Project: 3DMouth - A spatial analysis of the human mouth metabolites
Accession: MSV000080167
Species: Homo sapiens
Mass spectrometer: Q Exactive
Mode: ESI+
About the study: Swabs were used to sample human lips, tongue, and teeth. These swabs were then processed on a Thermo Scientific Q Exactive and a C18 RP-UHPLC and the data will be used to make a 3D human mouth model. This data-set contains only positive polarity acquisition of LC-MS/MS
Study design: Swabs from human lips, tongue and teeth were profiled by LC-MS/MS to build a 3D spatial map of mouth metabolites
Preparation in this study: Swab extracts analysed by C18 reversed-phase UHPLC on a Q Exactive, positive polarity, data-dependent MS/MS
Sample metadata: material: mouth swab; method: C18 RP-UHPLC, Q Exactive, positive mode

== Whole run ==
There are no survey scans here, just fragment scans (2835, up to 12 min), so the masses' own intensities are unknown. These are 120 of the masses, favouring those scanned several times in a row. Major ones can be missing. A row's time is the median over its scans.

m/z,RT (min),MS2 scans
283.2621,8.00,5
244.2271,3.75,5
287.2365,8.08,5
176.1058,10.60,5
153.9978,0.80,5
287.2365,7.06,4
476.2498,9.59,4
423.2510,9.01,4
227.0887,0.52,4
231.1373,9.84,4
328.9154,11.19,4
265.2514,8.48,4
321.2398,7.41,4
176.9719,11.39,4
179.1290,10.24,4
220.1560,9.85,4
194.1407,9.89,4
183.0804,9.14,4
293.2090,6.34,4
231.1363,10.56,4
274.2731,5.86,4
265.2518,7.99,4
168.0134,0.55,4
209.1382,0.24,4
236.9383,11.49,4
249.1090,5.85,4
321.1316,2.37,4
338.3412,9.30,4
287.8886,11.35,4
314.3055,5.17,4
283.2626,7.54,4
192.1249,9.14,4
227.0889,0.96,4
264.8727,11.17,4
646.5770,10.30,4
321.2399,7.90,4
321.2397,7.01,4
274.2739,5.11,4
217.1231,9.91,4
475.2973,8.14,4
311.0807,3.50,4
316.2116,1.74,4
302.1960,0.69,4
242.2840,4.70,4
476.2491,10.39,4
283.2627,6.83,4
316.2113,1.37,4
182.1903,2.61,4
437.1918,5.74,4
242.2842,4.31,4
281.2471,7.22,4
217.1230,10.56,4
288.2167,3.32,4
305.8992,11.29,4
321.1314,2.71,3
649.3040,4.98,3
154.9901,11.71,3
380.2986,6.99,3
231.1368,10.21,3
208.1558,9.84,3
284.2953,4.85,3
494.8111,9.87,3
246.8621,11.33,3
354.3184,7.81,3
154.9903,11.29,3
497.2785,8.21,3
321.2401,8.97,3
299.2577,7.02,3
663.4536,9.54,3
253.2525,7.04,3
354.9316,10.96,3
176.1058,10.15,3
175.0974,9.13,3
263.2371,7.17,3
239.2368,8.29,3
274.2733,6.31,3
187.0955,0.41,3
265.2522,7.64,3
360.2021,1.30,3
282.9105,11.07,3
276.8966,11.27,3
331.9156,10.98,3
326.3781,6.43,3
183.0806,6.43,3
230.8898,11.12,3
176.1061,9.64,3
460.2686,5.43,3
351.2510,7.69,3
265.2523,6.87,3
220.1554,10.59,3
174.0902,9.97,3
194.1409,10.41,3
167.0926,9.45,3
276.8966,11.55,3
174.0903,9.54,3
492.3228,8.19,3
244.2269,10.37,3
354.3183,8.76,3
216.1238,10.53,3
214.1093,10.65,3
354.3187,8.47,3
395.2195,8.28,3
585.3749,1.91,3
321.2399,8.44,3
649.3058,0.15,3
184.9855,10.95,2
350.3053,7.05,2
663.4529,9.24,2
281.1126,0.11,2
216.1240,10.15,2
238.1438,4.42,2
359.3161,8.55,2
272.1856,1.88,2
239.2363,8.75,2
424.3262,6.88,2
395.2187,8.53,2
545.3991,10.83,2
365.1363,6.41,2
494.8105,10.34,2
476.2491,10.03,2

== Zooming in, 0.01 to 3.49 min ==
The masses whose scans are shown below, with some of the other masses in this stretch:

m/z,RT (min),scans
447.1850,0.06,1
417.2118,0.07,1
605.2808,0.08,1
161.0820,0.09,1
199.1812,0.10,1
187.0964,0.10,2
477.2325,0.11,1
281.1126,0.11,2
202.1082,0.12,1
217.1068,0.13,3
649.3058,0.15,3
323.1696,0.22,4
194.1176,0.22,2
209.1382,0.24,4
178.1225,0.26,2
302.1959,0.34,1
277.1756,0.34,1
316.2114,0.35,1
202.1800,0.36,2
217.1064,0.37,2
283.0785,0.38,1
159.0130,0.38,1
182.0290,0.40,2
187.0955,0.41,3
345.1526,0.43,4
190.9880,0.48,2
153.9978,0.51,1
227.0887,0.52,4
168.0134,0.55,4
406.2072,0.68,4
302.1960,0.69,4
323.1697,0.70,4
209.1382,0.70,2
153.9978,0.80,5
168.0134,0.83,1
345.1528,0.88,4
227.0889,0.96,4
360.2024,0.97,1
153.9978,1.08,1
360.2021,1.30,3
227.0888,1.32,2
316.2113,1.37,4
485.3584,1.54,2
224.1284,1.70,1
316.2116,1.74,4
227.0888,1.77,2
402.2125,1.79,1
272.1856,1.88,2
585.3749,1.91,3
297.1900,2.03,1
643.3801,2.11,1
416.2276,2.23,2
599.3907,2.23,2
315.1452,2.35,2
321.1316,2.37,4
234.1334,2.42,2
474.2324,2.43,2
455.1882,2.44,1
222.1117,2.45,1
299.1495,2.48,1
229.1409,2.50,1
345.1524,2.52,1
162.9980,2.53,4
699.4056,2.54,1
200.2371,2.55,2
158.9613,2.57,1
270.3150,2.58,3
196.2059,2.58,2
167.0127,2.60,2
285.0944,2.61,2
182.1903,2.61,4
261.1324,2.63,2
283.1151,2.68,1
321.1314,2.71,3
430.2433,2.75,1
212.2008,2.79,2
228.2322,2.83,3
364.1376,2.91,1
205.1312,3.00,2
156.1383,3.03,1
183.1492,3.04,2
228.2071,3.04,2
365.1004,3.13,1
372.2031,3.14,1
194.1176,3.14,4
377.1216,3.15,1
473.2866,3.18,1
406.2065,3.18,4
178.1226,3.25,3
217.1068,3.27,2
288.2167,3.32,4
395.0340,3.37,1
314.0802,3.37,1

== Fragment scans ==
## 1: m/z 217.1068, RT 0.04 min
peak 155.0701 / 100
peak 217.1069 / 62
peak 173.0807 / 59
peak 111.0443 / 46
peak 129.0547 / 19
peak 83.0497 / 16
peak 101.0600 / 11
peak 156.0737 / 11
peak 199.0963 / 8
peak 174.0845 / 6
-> Composition C10H17O5+; not identified further. May be an in-source fragment. Estimated probability 0.99.
Peak assignments:
m/z 83.0497 C5H7O+
m/z 101.0600 C5H9O2+
m/z 111.0443 C6H7O2+
m/z 129.0547 C6H9O3+ (C4H8O2 lost)
m/z 155.0701 C8H11O3+ (C2H6O2 lost)
m/z 173.0807 C8H13O4+ (C2H4O lost)
m/z 199.0963 C10H15O4+ (H2O lost)
m/z 217.1069 C10H17O5+ (precursor)

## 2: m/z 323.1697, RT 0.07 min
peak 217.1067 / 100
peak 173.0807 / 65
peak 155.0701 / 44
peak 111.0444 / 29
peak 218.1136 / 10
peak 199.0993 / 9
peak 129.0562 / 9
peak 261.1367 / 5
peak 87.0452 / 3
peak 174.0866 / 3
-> Composition C14H27O8+; not identified further. Estimated probability 0.98. Likely class: Fatty Acyls.
Peak assignments:
m/z 111.0444 C6H7O2+
m/z 129.0562 C6H9O3+
m/z 155.0701 C8H11O3+
m/z 173.0807 C8H13O4+
m/z 217.1067 C10H17O5+
m/z 261.1367 C12H21O6+ (C2H6O2 lost)

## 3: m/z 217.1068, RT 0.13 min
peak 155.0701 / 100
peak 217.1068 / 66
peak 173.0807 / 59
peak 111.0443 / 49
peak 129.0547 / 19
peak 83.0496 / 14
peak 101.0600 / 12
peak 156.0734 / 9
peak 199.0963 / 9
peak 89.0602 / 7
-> Composition C10H17O5+; not identified further. May be an in-source fragment. Estimated probability 0.99.
Peak assignments:
m/z 83.0496 C5H7O+
m/z 89.0602 C4H9O2+
m/z 101.0600 C5H9O2+
m/z 111.0443 C6H7O2+
m/z 129.0547 C6H9O3+ (C4H8O2 lost)
m/z 155.0701 C8H11O3+ (C2H6O2 lost)
m/z 173.0807 C8H13O4+ (C2H4O lost)
m/z 199.0963 C10H15O4+ (H2O lost)
m/z 217.1068 C10H17O5+ (precursor)

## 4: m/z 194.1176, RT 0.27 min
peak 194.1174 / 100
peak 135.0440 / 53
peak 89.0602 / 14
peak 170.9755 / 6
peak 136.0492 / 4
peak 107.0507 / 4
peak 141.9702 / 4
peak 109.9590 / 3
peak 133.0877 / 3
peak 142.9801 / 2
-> Composition C11H16NO2+; not identified further. Estimated probability 0.99.
Peak assignments:
m/z 107.0507 C7H7O+ (C4H9NO lost)
m/z 135.0440 C8H7O2+ (C3H9N lost)
m/z 194.1174 C11H16NO2+ (precursor)

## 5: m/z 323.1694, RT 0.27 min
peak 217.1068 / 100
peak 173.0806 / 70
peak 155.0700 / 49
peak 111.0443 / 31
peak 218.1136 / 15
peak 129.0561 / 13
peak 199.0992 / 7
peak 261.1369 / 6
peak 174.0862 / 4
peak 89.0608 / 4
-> Composition C14H27O8+; not identified further. Estimated probability 0.98. Likely class: Fatty Acyls.
Peak assignments:
m/z 111.0443 C6H7O2+
m/z 129.0561 C6H9O3+
m/z 155.0700 C8H11O3+
m/z 173.0806 C8H13O4+
m/z 217.1068 C10H17O5+
m/z 261.1369 C12H21O6+ (C2H6O2 lost)

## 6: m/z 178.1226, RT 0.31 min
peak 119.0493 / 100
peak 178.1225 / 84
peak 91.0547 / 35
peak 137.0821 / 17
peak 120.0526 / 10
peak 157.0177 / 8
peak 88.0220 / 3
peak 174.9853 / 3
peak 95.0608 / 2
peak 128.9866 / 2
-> Composition C11H16NO+; not identified further. Estimated probability 0.96.
Peak assignments:
m/z 91.0547 C7H7+ (C4H9NO lost)
m/z 119.0493 C8H7O+ (C3H9N lost)
m/z 178.1225 C11H16NO+ (precursor)

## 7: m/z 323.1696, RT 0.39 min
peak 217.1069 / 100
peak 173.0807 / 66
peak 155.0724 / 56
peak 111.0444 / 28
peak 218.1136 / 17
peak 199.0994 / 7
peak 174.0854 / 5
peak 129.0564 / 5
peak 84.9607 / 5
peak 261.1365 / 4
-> Composition C14H27O8+; not identified further. Estimated probability 0.98. Likely class: Fatty Acyls.
Peak assignments:
m/z 111.0444 C6H7O2+
m/z 129.0564 C6H9O3+
m/z 155.0724 C8H11O3+
m/z 173.0807 C8H13O4+
m/z 217.1069 C10H17O5+
m/z 261.1365 C12H21O6+ (C2H6O2 lost)

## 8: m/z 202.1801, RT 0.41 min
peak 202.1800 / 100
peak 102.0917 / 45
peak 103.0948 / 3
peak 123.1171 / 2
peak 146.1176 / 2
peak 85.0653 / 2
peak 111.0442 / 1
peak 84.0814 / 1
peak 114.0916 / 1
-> Putatively 4-Hydroxy-1-(2-hydroxyethyl)-2,2,6,6-tetramethylpiperidine (C11H23NO2, [M+H]+): N1(CCO)C(C)(C)CC(O)CC1(C)C.
Peak assignments:
m/z 84.0814 C5H10N+ tetrahydropyridinium (piperidine type)
m/z 85.0653 C5H9O+
m/z 102.0917 C5H12NO+
m/z 123.1171 C9H15+
m/z 146.1176 C7H16NO2+ (C4H8 lost)
m/z 202.1800 C11H24NO2+ (precursor)

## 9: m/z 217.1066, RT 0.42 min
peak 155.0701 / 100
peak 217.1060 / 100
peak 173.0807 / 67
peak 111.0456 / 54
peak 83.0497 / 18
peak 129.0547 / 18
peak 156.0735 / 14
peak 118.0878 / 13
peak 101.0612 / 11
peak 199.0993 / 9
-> Composition C10H17O5+; not identified further. Estimated probability 0.99.
Peak assignments:
m/z 83.0497 C5H7O+
m/z 101.0612 C5H9O2+
m/z 111.0456 C6H7O2+
m/z 129.0547 C6H9O3+ (C4H8O2 lost)
m/z 155.0701 C8H11O3+ (C2H6O2 lost)
m/z 173.0807 C8H13O4+ (C2H4O lost)
m/z 199.0993 C10H15O4+ (H2O lost)
m/z 217.1060 C10H17O5+ (precursor)

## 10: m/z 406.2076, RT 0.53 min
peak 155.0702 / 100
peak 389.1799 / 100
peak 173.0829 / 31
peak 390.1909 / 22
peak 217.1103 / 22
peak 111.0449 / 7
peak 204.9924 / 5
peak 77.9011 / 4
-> Composition C18H32NO9+; not identified further. Estimated probability 0.99. Likely class: Carboxylic acids and derivatives.
Peak assignments:
m/z 111.0449 C6H7O2+
m/z 155.0702 C8H11O3+
m/z 173.0829 C8H13O4+
m/z 389.1799 C18H29O9+ (NH3 lost)

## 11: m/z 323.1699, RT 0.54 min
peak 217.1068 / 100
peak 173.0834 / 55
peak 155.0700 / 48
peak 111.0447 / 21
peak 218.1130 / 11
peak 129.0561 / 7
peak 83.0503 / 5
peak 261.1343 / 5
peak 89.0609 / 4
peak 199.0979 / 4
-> Composition C14H27O8+; not identified further. Estimated probability 0.98. Likely class: Fatty Acyls.
Peak assignments:
m/z 83.0503 C5H7O+
m/z 89.0609 C4H9O2+
m/z 111.0447 C6H7O2+
m/z 129.0561 C6H9O3+
m/z 155.0700 C8H11O3+
m/z 173.0834 C8H13O4+
m/z 217.1068 C10H17O5+
m/z 261.1343 C12H21O6+ (C2H6O2 lost)

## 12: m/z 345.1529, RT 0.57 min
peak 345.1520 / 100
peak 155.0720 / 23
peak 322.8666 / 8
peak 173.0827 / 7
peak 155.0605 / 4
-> Likely formula C14H26O8 ([M+Na]+, ion C14H26NaO8+). Estimated probability 0.92. Likely class: Fatty Acyls. Another ion of the same compound would help confirm this.
Peak assignments:
m/z 155.0720 C8H11O3+
m/z 173.0827 C8H13O4+
m/z 345.1520 C14H26NaO8+ (precursor)

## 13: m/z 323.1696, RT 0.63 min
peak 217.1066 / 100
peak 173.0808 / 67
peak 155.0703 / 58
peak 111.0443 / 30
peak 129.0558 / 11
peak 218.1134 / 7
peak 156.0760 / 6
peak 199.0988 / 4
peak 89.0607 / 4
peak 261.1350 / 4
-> Composition C14H27O8+; not identified further. Estimated probability 0.98. Likely class: Fatty Acyls.
Peak assignments:
m/z 89.0607 C4H9O2+
m/z 111.0443 C6H7O2+
m/z 129.0558 C6H9O3+
m/z 155.0703 C8H11O3+
m/z 173.0808 C8H13O4+
m/z 217.1066 C10H17O5+
m/z 261.1350 C12H21O6+ (C2H6O2 lost)

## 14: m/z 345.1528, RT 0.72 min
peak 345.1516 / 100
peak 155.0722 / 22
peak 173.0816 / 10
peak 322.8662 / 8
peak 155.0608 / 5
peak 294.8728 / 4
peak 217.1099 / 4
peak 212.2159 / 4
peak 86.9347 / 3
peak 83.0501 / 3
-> Likely formula C14H26O8 ([M+Na]+, ion C14H26NaO8+). Estimated probability 0.92. Likely class: Fatty Acyls. Another ion of the same compound would help confirm this.
Peak assignments:
m/z 83.0501 C5H7O+
m/z 155.0722 C8H11O3+
m/z 173.0816 C8H13O4+
m/z 217.1099 C10H17O5+
m/z 345.1516 C14H26NaO8+ (precursor)

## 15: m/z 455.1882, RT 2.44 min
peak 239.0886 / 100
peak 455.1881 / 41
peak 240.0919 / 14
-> Best ion formula, uncertain: C20H32NaO10+. Another ion of the same compound would help confirm this. Estimated probability 0.87.

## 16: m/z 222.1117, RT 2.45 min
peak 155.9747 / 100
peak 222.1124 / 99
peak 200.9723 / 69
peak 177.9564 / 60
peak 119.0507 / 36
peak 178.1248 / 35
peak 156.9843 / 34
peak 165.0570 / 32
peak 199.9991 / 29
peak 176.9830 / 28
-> Composition C12H16NO3+; not identified further. Much of the strong signal is not assigned to this ion.

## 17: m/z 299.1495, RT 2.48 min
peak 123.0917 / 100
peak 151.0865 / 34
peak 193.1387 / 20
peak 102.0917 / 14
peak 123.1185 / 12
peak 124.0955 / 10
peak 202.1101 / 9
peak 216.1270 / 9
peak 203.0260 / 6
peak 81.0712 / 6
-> Best ion formula, uncertain: C13H24NaO6+. Another ion of the same compound would help confirm this. Much of the strong signal is not assigned to this ion.

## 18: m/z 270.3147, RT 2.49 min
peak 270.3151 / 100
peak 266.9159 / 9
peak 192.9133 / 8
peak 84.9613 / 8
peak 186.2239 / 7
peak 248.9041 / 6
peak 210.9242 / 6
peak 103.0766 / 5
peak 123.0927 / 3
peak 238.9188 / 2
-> Best ion formula, uncertain: C18H40N+. A better scan would help confirm this.

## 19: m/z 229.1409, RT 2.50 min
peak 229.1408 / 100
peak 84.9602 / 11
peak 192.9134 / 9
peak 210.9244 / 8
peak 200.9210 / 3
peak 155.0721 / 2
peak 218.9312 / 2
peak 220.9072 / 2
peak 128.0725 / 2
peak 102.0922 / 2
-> Likely inorganic or metal-containing ion. Estimated probability 0.80.

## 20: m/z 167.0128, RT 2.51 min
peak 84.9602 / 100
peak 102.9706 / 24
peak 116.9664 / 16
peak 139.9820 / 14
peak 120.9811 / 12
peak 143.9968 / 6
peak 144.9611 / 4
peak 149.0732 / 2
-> Likely inorganic or metal-containing ion. Estimated probability 0.80.

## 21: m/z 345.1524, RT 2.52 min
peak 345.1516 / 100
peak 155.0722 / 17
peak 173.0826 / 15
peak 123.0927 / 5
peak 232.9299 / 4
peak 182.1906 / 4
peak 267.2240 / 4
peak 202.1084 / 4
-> Best ion formula, uncertain: C14H26NaO8+. A better scan would help confirm this. Estimated probability 0.80.
Peak assignments:
m/z 155.0722 C8H11O3+
m/z 173.0826 C8H13O4+
m/z 345.1516 C14H26NaO8+ (precursor)

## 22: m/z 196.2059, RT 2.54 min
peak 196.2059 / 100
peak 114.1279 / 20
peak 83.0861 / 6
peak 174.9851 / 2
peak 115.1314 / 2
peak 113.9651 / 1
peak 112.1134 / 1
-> [M+H]+ of C13H25N, probably N,N-Dicyclohexylmethylamine, CN(C1CCCCC1)C1CCCCC1. Estimated probability 0.88. Likely class: Organonitrogen compounds.
Candidates for C13H25N [M+H]+, with the chance of each:
N,N-Dicyclohexylmethylamine, CN(C1CCCCC1)C1CCCCC1 (88%)
N-hept-6-enylcyclohexanamine, C=CCCCCCNC1CCCCC1 (5%)
other (7%)
Peak assignments:
m/z 83.0861 C6H11+
m/z 114.1279 C7H16N+ (C6H10 lost)
m/z 196.2059 C13H26N+ (precursor)

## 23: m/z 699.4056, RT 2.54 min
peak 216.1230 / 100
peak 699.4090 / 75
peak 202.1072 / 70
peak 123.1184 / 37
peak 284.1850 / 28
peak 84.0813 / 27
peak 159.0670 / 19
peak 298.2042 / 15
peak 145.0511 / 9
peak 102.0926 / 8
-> Small ions: 123.1184 C9H15+, 84.0813 C5H10N+. Possible markers: 84.0813 (lysine or pipecolate immonium).

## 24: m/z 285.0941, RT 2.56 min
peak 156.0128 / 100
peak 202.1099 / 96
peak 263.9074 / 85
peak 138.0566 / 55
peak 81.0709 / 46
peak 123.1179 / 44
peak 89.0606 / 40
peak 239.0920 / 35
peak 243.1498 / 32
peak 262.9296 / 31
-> Best ion formula, uncertain: C11H18NaO7+. Another ion of the same compound would help confirm this.

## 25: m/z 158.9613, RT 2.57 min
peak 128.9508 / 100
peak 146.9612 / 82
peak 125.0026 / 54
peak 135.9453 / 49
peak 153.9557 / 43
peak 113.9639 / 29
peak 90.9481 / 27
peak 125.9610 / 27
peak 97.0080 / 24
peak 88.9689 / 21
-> Likely inorganic or metal-containing ion. Estimated probability 0.80.

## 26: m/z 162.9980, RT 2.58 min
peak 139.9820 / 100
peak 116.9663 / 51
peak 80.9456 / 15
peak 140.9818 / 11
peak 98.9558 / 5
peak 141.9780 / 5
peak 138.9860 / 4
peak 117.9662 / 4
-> Likely inorganic or metal-containing ion. Estimated probability 0.80.

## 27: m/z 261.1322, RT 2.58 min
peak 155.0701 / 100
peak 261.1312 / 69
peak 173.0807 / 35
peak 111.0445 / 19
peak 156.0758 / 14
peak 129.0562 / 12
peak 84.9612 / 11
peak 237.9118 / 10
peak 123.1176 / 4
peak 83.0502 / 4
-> Reads as magnesium adduct ion (MgC12H19N3O2+). Estimated probability 0.65.

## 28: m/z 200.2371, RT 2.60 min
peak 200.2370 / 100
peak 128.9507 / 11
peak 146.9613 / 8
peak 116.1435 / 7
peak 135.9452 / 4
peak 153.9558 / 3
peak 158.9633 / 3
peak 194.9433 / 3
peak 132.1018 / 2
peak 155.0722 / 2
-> Best ion formula, uncertain: C13H30N+.

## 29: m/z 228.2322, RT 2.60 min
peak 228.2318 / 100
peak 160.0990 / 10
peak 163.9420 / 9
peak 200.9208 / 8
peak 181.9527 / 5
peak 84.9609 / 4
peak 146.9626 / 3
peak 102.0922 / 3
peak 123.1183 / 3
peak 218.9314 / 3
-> Likely inorganic or metal-containing ion. Estimated probability 0.80.

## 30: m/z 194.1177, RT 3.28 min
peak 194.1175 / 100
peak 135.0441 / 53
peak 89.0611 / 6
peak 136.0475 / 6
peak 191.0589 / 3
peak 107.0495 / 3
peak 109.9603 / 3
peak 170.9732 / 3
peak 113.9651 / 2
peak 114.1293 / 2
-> Composition C11H16NO2+; not identified further. Estimated probability 0.99.
Peak assignments:
m/z 107.0495 C7H7O+ (C4H9NO lost)
m/z 135.0441 C8H7O2+ (C3H9N lost)
m/z 194.1175 C11H16NO2+ (precursor)

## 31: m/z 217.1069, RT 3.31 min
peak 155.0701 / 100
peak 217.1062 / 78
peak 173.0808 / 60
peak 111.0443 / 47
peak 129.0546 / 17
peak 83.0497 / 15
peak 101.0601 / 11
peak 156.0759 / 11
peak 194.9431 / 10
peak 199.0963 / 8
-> Composition C10H17O5+; not identified further. Estimated probability 0.99.
Peak assignments:
m/z 83.0497 C5H7O+
m/z 101.0601 C5H9O2+
m/z 111.0443 C6H7O2+
m/z 129.0546 C6H9O3+ (C4H8O2 lost)
m/z 155.0701 C8H11O3+ (C2H6O2 lost)
m/z 173.0808 C8H13O4+ (C2H4O lost)
m/z 199.0963 C10H15O4+ (H2O lost)
m/z 217.1062 C10H17O5+ (precursor)

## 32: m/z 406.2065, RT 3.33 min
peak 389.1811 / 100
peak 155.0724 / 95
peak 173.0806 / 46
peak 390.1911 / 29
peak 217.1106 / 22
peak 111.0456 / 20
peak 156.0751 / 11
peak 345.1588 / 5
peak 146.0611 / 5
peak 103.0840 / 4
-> Composition C18H32NO9+; not identified further. Estimated probability 0.99. Likely class: Carboxylic acids and derivatives.
Peak assignments:
m/z 111.0456 C6H7O2+
m/z 155.0724 C8H11O3+
m/z 173.0806 C8H13O4+
m/z 345.1588 C16H25O8+ (C2H7NO lost)
m/z 389.1811 C18H29O9+ (NH3 lost)

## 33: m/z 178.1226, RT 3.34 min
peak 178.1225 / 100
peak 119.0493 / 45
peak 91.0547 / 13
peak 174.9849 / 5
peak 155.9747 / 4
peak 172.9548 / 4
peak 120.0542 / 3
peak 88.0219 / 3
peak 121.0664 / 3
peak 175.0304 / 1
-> Composition C11H16NO+; not identified further. Estimated probability 1.00.
Peak assignments:
m/z 91.0547 C7H7+ (C4H9NO lost)
m/z 119.0493 C8H7O+ (C3H9N lost)
m/z 121.0664 C8H9O+ (C3H7N lost)
m/z 178.1225 C11H16NO+ (precursor)

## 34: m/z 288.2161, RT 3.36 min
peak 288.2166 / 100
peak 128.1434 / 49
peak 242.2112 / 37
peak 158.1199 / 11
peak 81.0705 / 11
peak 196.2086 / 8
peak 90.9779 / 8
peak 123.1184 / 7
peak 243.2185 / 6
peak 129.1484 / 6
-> Composition C15H30NO4+; not identified further. Estimated probability 1.00. Likely class: Carboxylic acids and derivatives.
Peak assignments:
m/z 81.0705 C6H9+
m/z 123.1184 C9H15+
m/z 128.1434 C8H18N+
m/z 158.1199 C8H16NO2+
m/z 196.2086 C13H26N+ (C2H4O4 lost)
m/z 242.2112 C14H28NO2+ (CH2O2 lost)
m/z 288.2166 C15H30NO4+ (precursor)

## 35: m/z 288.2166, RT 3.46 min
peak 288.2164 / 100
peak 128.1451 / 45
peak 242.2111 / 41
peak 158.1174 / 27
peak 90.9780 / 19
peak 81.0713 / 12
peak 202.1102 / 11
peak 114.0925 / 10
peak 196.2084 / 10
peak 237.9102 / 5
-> Composition C15H30NO4+; not identified further. Estimated probability 1.00. Likely class: Carboxylic acids and derivatives.
Peak assignments:
m/z 81.0713 C6H9+
m/z 114.0925 C6H12NO+
m/z 128.1451 C8H18N+
m/z 158.1174 C8H16NO2+
m/z 196.2084 C13H26N+ (C2H4O4 lost)
m/z 202.1102 C9H16NO4+ (C6H14 lost)
m/z 242.2111 C14H28NO2+ (CH2O2 lost)
m/z 288.2164 C15H30NO4+ (precursor)

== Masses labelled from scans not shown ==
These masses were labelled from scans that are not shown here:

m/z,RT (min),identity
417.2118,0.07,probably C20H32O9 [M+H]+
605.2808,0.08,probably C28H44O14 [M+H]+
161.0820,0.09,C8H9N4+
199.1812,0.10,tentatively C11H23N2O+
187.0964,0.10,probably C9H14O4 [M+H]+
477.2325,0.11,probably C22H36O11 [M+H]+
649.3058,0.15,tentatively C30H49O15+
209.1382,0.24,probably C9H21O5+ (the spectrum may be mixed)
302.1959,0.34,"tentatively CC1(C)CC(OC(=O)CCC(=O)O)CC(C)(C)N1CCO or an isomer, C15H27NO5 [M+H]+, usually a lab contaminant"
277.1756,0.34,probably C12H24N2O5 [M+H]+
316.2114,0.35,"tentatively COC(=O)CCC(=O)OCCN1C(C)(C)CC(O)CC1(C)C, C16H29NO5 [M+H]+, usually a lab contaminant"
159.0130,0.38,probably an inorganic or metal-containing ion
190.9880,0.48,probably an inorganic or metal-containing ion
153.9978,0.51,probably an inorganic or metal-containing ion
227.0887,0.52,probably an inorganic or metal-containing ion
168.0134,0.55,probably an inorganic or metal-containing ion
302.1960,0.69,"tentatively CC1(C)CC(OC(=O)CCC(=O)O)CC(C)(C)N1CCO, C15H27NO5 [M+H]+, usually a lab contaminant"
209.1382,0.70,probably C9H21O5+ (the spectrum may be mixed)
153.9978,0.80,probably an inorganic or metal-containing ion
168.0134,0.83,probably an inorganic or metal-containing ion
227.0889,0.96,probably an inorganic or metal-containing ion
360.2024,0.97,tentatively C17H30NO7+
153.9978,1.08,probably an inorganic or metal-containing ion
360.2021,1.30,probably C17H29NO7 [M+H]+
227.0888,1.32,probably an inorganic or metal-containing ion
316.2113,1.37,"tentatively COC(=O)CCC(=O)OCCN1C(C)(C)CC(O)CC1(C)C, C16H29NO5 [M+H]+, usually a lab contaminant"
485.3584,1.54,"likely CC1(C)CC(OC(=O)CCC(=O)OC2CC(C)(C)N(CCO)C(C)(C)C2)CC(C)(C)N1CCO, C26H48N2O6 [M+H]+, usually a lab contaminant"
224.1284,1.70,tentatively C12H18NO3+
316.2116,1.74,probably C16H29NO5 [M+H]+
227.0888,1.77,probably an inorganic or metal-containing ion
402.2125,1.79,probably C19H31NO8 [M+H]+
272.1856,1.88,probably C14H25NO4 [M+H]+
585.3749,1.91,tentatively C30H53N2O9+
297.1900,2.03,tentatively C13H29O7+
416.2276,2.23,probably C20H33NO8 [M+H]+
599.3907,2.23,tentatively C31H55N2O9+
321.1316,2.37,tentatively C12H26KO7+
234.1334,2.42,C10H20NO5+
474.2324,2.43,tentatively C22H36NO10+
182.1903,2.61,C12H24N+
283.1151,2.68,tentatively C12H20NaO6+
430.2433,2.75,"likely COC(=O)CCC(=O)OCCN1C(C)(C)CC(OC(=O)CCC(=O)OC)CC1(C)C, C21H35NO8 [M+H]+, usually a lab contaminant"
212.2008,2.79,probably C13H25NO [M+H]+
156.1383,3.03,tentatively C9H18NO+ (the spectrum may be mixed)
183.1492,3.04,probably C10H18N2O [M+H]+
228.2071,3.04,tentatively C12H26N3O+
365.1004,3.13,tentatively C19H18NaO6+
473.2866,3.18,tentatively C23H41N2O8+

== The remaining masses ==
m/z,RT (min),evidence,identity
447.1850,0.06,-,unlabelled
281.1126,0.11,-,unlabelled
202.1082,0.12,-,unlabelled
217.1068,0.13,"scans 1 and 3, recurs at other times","C10H17O5+ (perhaps background, or a peak's tail)"
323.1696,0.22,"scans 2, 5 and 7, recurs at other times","C14H27O8+ (perhaps background, or a peak's tail)"
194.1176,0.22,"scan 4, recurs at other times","C11H16NO2+ (perhaps background, or a peak's tail)"
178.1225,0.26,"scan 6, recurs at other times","C11H16NO+ (perhaps background, or a peak's tail)"
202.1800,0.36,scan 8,"putatively 4-Hydroxy-1-(2-hydroxyethyl)-2,2,6,6-tetramethylpiperidine, C11H23NO2 [M+H]+, usually a lab contaminant"
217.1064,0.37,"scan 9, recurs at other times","C10H17O5+ (perhaps background, or a peak's tail)"
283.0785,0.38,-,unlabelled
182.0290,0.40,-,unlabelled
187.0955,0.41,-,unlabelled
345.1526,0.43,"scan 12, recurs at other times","probably C14H26O8 [M+Na]+ (perhaps background, or a peak's tail)"
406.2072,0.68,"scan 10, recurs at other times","C18H32NO9+ (perhaps background, or a peak's tail)"
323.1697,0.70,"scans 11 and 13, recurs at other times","C14H27O8+ (perhaps background, or a peak's tail)"
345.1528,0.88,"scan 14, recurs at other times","probably C14H26O8 [M+Na]+ (perhaps background, or a peak's tail)"
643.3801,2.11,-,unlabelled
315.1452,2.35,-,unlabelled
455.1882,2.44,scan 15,tentatively C20H32NaO10+
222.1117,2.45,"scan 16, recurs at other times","probably C12H16NO3+ (the spectrum may be mixed) (perhaps background, or a peak's tail)"
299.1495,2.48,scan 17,tentatively C13H24NaO6+ (the spectrum may be mixed)
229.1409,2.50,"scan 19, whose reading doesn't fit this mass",unlabelled
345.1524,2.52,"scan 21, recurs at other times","tentatively C14H26NaO8+ (perhaps background, or a peak's tail)"
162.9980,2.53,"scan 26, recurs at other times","probably an inorganic or metal-containing ion (perhaps background, or a peak's tail)"
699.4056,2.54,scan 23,unlabelled
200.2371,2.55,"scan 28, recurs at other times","tentatively C13H30N+ (perhaps background, or a peak's tail)"
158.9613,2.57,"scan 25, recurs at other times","probably an inorganic or metal-containing ion (perhaps background, or a peak's tail)"
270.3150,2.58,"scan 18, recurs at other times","tentatively C18H40N+ (perhaps background, or a peak's tail)"
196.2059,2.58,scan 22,"likely N,N-Dicyclohexylmethylamine, C13H25N [M+H]+, usually a lab contaminant"
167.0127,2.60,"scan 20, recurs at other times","probably an inorganic or metal-containing ion (perhaps background, or a peak's tail)"
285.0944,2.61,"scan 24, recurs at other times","tentatively C11H18NaO7+ (perhaps background, or a peak's tail)"
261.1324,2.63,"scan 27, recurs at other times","probably a magnesium adduct ion (perhaps background, or a peak's tail)"
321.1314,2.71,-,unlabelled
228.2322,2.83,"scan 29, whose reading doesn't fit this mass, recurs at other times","unlabelled (perhaps background, or a peak's tail)"
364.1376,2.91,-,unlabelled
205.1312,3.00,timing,probably [M+Na]+ of the molecule that gives 183.1492 (C10H18N2O)
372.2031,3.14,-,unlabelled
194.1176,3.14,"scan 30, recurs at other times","C11H16NO2+ (perhaps background, or a peak's tail)"
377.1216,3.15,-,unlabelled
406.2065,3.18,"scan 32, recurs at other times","C18H32NO9+ (perhaps background, or a peak's tail)"
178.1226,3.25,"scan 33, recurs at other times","C11H16NO+ (perhaps background, or a peak's tail)"
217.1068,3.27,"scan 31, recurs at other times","C10H17O5+ (perhaps background, or a peak's tail)"
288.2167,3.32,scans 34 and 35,C15H30NO4+
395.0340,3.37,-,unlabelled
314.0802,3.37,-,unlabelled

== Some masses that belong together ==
- At 3.04 min, 2 masses probably come from one molecule, C10H18N2O: 183.1492 [M+H]+ and 205.1312 [M+Na]+.